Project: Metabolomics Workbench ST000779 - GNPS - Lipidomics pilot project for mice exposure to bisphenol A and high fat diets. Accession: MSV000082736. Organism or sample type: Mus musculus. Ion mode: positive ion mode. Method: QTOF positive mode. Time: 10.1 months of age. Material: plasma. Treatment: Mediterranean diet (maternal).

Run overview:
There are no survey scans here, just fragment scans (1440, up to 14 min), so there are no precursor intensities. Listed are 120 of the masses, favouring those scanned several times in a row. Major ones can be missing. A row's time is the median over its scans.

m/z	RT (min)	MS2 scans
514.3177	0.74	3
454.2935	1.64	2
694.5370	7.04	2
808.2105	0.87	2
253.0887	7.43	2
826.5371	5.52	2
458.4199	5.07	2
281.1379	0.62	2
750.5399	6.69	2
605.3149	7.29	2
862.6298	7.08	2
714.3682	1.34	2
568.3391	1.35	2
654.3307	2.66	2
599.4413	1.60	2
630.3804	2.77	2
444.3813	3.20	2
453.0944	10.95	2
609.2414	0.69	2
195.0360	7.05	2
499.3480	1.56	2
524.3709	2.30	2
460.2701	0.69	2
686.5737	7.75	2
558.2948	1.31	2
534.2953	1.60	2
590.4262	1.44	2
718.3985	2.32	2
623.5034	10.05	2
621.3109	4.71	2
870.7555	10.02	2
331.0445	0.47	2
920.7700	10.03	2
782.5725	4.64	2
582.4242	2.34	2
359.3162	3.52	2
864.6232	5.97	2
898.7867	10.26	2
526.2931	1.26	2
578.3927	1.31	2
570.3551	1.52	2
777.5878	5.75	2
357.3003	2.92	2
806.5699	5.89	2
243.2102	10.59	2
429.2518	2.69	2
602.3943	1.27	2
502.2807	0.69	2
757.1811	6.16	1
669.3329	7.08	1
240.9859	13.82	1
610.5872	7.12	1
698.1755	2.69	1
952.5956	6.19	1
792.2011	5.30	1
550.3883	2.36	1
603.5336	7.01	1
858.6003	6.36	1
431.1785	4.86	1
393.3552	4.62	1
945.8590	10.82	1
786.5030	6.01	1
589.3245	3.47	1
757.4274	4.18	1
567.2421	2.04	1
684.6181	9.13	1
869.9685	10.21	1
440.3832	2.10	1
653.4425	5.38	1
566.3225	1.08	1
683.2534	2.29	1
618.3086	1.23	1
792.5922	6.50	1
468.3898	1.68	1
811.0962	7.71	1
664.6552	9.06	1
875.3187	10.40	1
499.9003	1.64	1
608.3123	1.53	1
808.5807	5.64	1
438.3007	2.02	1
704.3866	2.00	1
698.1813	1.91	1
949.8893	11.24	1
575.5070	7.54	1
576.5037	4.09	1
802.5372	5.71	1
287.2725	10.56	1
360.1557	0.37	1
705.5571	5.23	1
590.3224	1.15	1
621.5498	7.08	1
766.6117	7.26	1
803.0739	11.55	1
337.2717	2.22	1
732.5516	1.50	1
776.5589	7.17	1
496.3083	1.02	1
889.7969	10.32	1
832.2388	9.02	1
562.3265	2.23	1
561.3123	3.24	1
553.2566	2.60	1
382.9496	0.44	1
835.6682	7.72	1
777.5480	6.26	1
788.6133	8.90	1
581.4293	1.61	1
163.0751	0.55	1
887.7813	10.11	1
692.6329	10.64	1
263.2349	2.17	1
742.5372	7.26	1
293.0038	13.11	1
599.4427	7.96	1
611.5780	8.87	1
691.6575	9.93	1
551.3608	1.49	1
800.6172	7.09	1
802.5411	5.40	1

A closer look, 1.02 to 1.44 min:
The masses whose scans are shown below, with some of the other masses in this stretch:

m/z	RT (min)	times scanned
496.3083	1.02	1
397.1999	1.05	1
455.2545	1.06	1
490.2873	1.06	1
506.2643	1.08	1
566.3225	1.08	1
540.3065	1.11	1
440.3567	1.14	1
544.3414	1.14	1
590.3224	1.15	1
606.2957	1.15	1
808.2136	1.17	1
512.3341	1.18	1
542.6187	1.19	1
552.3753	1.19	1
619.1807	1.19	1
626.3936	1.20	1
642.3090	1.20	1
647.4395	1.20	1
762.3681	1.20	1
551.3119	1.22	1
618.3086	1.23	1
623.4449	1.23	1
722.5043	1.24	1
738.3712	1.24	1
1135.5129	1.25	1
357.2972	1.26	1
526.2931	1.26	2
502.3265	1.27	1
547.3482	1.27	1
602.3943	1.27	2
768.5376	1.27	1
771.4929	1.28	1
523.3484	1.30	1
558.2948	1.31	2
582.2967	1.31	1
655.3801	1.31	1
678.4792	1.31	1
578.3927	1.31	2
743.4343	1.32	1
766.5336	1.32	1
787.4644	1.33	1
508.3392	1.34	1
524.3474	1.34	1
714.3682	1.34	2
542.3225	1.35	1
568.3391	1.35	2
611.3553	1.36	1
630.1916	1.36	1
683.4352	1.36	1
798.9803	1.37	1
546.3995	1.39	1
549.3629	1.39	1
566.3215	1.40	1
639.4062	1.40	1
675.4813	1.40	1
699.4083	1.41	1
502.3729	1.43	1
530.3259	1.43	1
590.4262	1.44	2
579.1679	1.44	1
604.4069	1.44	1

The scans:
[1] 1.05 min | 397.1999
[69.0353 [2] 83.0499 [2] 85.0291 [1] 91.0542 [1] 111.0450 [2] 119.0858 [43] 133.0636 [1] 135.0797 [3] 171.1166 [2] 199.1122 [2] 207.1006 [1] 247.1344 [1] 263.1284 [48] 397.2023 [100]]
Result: Composition C24H29O5+; not identified further. Confidence 0.94.
Peaks: 83.0499: C5H7O+; 119.0858: C9H11+; 135.0797: C9H11O+; 199.1122: C14H15O+; 263.1284: C15H19O4+; 397.2023: C24H29O5+ (precursor)
Chance of each structure for C24H30O6 [M+H-H2O]+: Dimethyldibenzylidene sorbitol, Cc1ccc(C2OC3COC(c4ccc(C)c(C)c4)OC3C(C(O)CO)O2)cc1C, p=0.21; Cc1ccc(C)c(C2OC3COC(c4cc(C)ccc4C)OC3C(C(O)CO)O2)c1, p=0.04; other, p=0.75

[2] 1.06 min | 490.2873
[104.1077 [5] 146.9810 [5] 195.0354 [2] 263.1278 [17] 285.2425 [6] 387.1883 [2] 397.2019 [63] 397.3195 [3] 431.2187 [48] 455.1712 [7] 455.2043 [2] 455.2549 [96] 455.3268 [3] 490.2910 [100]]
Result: Ion formula probably C22H46NNaO7P+. A better scan would help confirm this. Confidence 0.60.
Peaks: 104.1077: C5H14NO+; 146.9810: C2H5NaO4P+; 263.1278: C15H19O4+; 285.2425: C17H33O3+; 431.2187: C19H37NaO7P+ (loss of C3H9N); 490.2910: C22H46NNaO7P+ (precursor)

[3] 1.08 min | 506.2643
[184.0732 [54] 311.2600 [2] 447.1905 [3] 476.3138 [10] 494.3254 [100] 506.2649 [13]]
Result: Ion formula probably C22H46KNO7P+. Another ion of the same compound would help confirm this. Some main peaks are unassigned, so the spectrum may be mixed.

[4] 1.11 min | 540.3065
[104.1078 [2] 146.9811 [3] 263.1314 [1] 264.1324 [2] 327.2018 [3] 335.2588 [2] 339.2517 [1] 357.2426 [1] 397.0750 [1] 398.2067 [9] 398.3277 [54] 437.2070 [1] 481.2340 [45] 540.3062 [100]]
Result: A weak lead: LPC 18:3, C26H48NO7P, [M+Na]+. Another ion of the same compound would help confirm this. Confidence 0.52.
Peaks: 146.9811: C2H5NaO4P+; 398.2067: C18H34NNaO5P+; 398.3277: C23H44NO4+; 481.2340: C23H39NaO7P+ (loss of C3H9N); 540.3062: C26H48NNaO7P+ (precursor)

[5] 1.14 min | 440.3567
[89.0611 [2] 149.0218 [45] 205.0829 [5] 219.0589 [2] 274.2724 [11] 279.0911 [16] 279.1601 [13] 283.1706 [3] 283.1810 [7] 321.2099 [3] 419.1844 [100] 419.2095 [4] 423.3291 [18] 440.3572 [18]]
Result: Ion formula probably C22H50NO7+. The call may need more than this one scan. Some main peaks are unassigned, so the spectrum may be mixed.

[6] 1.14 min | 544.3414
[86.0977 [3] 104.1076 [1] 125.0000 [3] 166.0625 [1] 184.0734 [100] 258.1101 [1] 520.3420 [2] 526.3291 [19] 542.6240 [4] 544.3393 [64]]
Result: C28H51NO7P+; most likely C28H50NO7P as [M+H]+. No structure assigned. Confidence 0.98. Likely class: Glycerophospholipids.
Peaks: 184.0734: C5H15NO4P+; 526.3291: C28H49NO6P+ (loss of H2O); 544.3393: C28H51NO7P+ (precursor)

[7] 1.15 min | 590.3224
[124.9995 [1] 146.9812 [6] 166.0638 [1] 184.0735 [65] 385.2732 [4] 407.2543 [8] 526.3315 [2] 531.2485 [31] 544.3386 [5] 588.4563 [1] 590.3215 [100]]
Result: Ion formula probably C30H50NNaO7P+. Confidence 0.81. Likely class: Glycerophospholipids.
Peaks: 146.9812: C2H5NaO4P+; 531.2485: C27H41NaO7P+ (loss of C3H9N); 590.3215: C30H50NNaO7P+ (precursor)

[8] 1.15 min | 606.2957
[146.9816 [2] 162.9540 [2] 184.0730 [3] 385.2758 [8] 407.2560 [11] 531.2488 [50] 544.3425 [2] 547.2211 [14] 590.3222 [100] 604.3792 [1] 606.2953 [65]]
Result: Ion formula probably C30H50KNO7P+. Another ion of the same compound would help confirm this.

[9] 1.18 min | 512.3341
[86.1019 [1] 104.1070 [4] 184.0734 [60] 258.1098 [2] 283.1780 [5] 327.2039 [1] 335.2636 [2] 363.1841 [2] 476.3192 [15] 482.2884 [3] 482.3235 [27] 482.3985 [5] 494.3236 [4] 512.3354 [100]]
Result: A weak lead: LPC 16:0;O, C24H50NO8P, [M+H]+. Confidence 0.78.
Peaks: 104.1070: C5H14NO+; 184.0734: C5H15NO4P+; 482.2884: C22H45NO8P+ (loss of C2H6); 482.3235: C23H49NO7P+ (loss of CH2O); 494.3236: C24H49NO7P+ (loss of H2O); 512.3354: C24H51NO8P+ (precursor)

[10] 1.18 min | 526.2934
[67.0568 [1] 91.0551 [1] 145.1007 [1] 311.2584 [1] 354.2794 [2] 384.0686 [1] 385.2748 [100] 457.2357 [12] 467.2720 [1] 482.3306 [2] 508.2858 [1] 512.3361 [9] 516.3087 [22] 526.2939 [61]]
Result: [M+H]+ of LPE 22:6, C27H44NO7P (rule-based lipid annotation).
Peaks: 385.2748: C25H37O3+; 457.2357: C23H38O7P+ (loss of C4H7N); 526.2939: C27H45NO7P+ (precursor)

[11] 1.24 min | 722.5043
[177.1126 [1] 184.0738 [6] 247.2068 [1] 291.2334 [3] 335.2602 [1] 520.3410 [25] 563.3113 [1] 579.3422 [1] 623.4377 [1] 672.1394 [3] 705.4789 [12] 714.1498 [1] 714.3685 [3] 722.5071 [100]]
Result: Ion formula probably C37H72NO12+. A better scan would help confirm this.

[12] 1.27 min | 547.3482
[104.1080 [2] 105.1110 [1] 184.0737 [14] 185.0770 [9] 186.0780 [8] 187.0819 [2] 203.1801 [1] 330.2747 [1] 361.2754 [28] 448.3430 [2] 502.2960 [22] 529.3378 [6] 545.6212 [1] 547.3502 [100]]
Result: Neutral losses: H2O to 529.3378. Fragments with one fitting formula: 104.1080 C5H14NO+. Tentative formulas, best first: C27H52N2O7P+ 0.33. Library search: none.

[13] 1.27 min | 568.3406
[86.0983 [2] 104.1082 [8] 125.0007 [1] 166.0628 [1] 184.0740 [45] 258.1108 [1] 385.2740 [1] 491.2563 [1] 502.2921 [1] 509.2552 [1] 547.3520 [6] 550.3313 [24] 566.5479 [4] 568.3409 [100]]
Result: Level 3: LPC 22:6 | C30H50NO7P | [M+H]+. Double-bond position and branching are not determined.
Peaks: 104.1082: C5H14NO+; 184.0740: C5H15NO4P+; 550.3313: C30H49NO6P+ (loss of H2O); 568.3409: C30H51NO7P+ (precursor)

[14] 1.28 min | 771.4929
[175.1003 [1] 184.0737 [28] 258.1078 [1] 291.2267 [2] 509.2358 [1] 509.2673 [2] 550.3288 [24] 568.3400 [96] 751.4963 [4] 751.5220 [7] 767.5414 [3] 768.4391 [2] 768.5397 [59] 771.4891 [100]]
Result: Likely the lipid PS 34:5 (C40H68NO10P, [M+NH4]+). Confidence 0.71.
Peaks: 184.0737: C5H15NO4P+; 550.3288: C30H49NO6P+; 568.3400: C30H51NO7P+; 771.4891: C40H72N2O10P+ (precursor)

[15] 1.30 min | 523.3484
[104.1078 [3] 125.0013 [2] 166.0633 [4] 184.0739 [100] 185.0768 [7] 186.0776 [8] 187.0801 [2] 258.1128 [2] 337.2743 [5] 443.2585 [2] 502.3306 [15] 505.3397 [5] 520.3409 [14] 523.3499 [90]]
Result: A weak lead: LPC 17:2, C25H48NO7P, [M+NH4]+. Confidence 0.65.
Peaks: 166.0633: C5H13NO3P+; 184.0739: C5H15NO4P+; 337.2743: C21H37O3+; 505.3397: C25H50N2O6P+ (loss of H2O); 523.3499: C25H52N2O7P+ (precursor)

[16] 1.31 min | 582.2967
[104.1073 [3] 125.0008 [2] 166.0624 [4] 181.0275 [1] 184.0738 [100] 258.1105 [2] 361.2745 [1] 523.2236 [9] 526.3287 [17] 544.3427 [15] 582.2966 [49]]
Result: Likely the lipid LPC 20:4 (C28H50NO7P, [M+K]+). Another ion of the same compound would help confirm this. Confidence 0.76.
Peaks: 523.2236: C25H41KO7P+ (loss of C3H9N); 526.3287: C28H49NO6P+ (loss of HKO); 582.2966: C28H50KNO7P+ (precursor)

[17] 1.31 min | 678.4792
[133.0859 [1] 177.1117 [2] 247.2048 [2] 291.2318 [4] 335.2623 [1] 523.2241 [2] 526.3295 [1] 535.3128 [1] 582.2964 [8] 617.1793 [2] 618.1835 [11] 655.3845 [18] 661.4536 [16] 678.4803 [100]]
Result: Ion formula probably C35H68NO11+. The call may need more than this one scan.

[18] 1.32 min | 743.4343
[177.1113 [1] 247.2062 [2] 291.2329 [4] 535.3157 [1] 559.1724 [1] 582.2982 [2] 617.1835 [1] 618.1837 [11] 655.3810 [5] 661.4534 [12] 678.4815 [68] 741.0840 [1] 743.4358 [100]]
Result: Ion formula probably C37H68KO12+. Another ion of the same compound would help confirm this.

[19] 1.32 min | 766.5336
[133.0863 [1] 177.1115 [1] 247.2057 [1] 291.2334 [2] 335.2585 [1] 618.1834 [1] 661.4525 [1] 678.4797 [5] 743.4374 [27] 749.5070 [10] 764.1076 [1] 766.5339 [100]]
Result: Ion formula probably C39H76NO13+. A better scan would help confirm this.

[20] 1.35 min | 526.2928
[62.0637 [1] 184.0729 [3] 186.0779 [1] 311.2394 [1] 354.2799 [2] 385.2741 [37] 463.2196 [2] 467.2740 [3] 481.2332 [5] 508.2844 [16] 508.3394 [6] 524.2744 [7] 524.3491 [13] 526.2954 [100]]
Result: Composition C27H45NO7P+; not identified further. Confidence 1.00. Likely class: Glycerophospholipids.
Peaks: 184.0729: C5H15NO4P+; 354.2799: C24H36NO+; 385.2741: C25H37O3+; 481.2332: C25H38O7P+ (loss of C2H7N); 508.2844: C27H43NO6P+ (loss of H2O); 526.2954: C27H45NO7P+ (precursor)

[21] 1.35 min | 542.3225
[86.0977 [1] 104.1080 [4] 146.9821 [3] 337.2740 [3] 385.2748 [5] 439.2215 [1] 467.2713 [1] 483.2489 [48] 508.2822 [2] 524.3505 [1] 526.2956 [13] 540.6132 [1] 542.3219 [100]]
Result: Ion formula probably C26H50NNaO7P+. Confidence 0.66. Likely class: Glycerophospholipids.
Peaks: 104.1080: C5H14NO+; 146.9821: C2H5NaO4P+; 385.2748: C25H37O3+; 483.2489: C23H41NaO7P+ (loss of C3H9N); 542.3219: C26H50NNaO7P+ (precursor)

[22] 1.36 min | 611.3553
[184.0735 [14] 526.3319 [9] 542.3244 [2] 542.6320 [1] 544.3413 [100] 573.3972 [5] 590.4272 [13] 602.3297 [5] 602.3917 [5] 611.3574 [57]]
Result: Ion formula probably C31H56KO9+. Another ion of the same compound would help confirm this. Confidence 0.62.

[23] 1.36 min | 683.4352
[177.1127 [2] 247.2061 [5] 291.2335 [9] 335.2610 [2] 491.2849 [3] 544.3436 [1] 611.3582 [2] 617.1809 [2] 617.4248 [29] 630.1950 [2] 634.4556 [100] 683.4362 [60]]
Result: Ion formula probably C35H64NaO11+. Another ion of the same compound would help confirm this. Some main peaks are unassigned, so the spectrum may be mixed.

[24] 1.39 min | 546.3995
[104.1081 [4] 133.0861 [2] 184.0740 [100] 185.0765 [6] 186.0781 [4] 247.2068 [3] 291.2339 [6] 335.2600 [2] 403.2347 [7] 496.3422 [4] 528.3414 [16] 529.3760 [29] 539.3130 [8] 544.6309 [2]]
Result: Neutral losses: NH3 to 529.3760. Formula: undetermined. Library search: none.

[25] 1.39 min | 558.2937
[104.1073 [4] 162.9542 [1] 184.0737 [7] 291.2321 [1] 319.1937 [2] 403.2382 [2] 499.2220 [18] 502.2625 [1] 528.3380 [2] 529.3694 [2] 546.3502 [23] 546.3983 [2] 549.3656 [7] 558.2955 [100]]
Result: Neutral losses: C3H9N to 499.2220. Fragments with one fitting formula: 104.1073 C5H14NO+. Often a marker: 104.1073 (choline); isomers are possible. Formula: undetermined. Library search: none.

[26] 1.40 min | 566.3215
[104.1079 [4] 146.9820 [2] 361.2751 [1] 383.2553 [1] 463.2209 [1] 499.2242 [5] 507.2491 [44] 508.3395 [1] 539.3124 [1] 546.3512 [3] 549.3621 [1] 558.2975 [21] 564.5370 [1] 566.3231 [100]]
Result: C28H50NNaO7P+; most likely C28H50NO7P as [M+Na]+. No structure assigned. Confidence 0.98. Likely class: Glycerophospholipids.
Peaks: 104.1079: C5H14NO+; 507.2491: C25H41NaO7P+ (loss of C3H9N); 566.3231: C28H50NNaO7P+ (precursor)

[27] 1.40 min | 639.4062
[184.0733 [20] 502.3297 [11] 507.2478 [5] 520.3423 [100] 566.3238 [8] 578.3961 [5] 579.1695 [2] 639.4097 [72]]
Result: Tentatively Nonoxynol-9, CCCCCCCCCc1ccc(OCCOCCOCCOCCOCCOCCOCCOCCOCCO)cc1 or a related isomer (C33H60O10, [M+Na]+). Another ion of the same compound would help confirm this. Confidence 0.60.
Peaks: 520.3423: C30H48O7+•; 639.4097: C33H60NaO10+ (precursor)

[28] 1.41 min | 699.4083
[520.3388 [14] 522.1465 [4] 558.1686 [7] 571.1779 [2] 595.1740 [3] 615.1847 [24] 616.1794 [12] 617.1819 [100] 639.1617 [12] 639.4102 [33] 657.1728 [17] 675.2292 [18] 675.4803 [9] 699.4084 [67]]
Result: Ion formula probably C35H64KO11+. Another ion of the same compound would help confirm this. Some main peaks are unassigned, so the spectrum may be mixed.

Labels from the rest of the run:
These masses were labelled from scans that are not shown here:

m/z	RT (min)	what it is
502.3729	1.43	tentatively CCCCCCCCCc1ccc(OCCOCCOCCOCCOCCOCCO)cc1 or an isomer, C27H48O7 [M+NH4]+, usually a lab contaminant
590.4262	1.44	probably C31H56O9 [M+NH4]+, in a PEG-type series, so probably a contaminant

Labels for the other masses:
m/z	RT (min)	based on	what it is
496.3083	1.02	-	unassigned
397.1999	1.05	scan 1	C24H29O5+
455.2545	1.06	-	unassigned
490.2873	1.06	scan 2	tentatively C22H46NNaO7P+
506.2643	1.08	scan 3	tentatively C22H46KNO7P+ (the spectrum may be mixed)
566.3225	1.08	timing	probably [M+Na]+ of the molecule that gives 544.3414 (C28H50NO7P)
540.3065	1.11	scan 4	tentatively LPC 18:3, C26H48NO7P [M+Na]+
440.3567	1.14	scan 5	tentatively C22H50NO7+ (the spectrum may be mixed)
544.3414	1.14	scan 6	probably C28H50NO7P [M+H]+
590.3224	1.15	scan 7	tentatively C30H50NNaO7P+
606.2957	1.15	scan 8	tentatively C30H50KNO7P+
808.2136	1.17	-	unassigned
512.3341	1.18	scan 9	tentatively LPC 16:0;O, C24H50NO8P [M+H]+
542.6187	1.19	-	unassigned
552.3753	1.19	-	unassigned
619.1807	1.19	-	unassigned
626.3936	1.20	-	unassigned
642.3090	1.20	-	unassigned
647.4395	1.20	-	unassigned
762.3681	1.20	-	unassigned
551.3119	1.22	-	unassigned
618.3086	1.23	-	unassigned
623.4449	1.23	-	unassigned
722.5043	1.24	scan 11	tentatively C37H72NO12+
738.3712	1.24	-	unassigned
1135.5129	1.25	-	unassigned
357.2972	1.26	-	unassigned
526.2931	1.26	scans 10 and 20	LPE 22:6, C27H44NO7P [M+H]+
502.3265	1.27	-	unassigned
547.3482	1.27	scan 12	unassigned
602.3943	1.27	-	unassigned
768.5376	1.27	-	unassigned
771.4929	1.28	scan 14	likely PS 34:5, C40H68NO10P [M+NH4]+
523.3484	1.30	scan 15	tentatively LPC 17:2, C25H48NO7P [M+NH4]+
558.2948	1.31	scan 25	unassigned
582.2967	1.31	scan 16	likely LPC 20:4, C28H50NO7P [M+K]+
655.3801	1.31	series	likely an ethoxylated polymer, one of a series with steps of C2H4O
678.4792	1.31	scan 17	tentatively C35H68NO11+
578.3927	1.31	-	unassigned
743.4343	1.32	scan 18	tentatively C37H68KO12+, in a PEG-type series, so probably a contaminant
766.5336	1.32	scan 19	tentatively C39H76NO13+
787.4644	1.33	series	likely an ethoxylated polymer, one of a series with steps of C2H4O
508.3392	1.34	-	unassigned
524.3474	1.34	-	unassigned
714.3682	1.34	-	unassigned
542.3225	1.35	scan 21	tentatively C26H50NNaO7P+
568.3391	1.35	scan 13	LPC 22:6, C30H50NO7P [M+H]+
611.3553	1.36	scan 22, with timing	probably [M+K]+ of the molecule that gives 590.4262 (C31H56O9), in a PEG-type series, so probably a contaminant
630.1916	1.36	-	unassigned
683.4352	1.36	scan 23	tentatively C35H64NaO11+ (the spectrum may be mixed)
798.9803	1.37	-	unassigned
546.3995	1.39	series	likely an ethoxylated polymer, one of a series with steps of C2H4O
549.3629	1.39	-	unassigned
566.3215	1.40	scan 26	probably C28H50NO7P [M+Na]+
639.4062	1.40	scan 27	tentatively Nonoxynol-9 or an isomer, C33H60O10 [M+Na]+, usually a lab contaminant
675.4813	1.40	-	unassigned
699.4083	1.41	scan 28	tentatively C35H64KO11+ (the spectrum may be mixed), in a PEG-type series, so probably a contaminant
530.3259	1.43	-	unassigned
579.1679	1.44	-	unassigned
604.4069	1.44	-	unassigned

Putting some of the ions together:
- At 1.14 min, 2 masses probably come from one molecule, C28H50NO7P: 544.3414 [M+H]+ and 566.3225 [M+Na]+.
- At 1.44 min, 2 masses probably come from one molecule, C31H56O9, in a PEG-type series, so probably a contaminant: 590.4262 [M+NH4]+ and 611.3553 [M+K]+.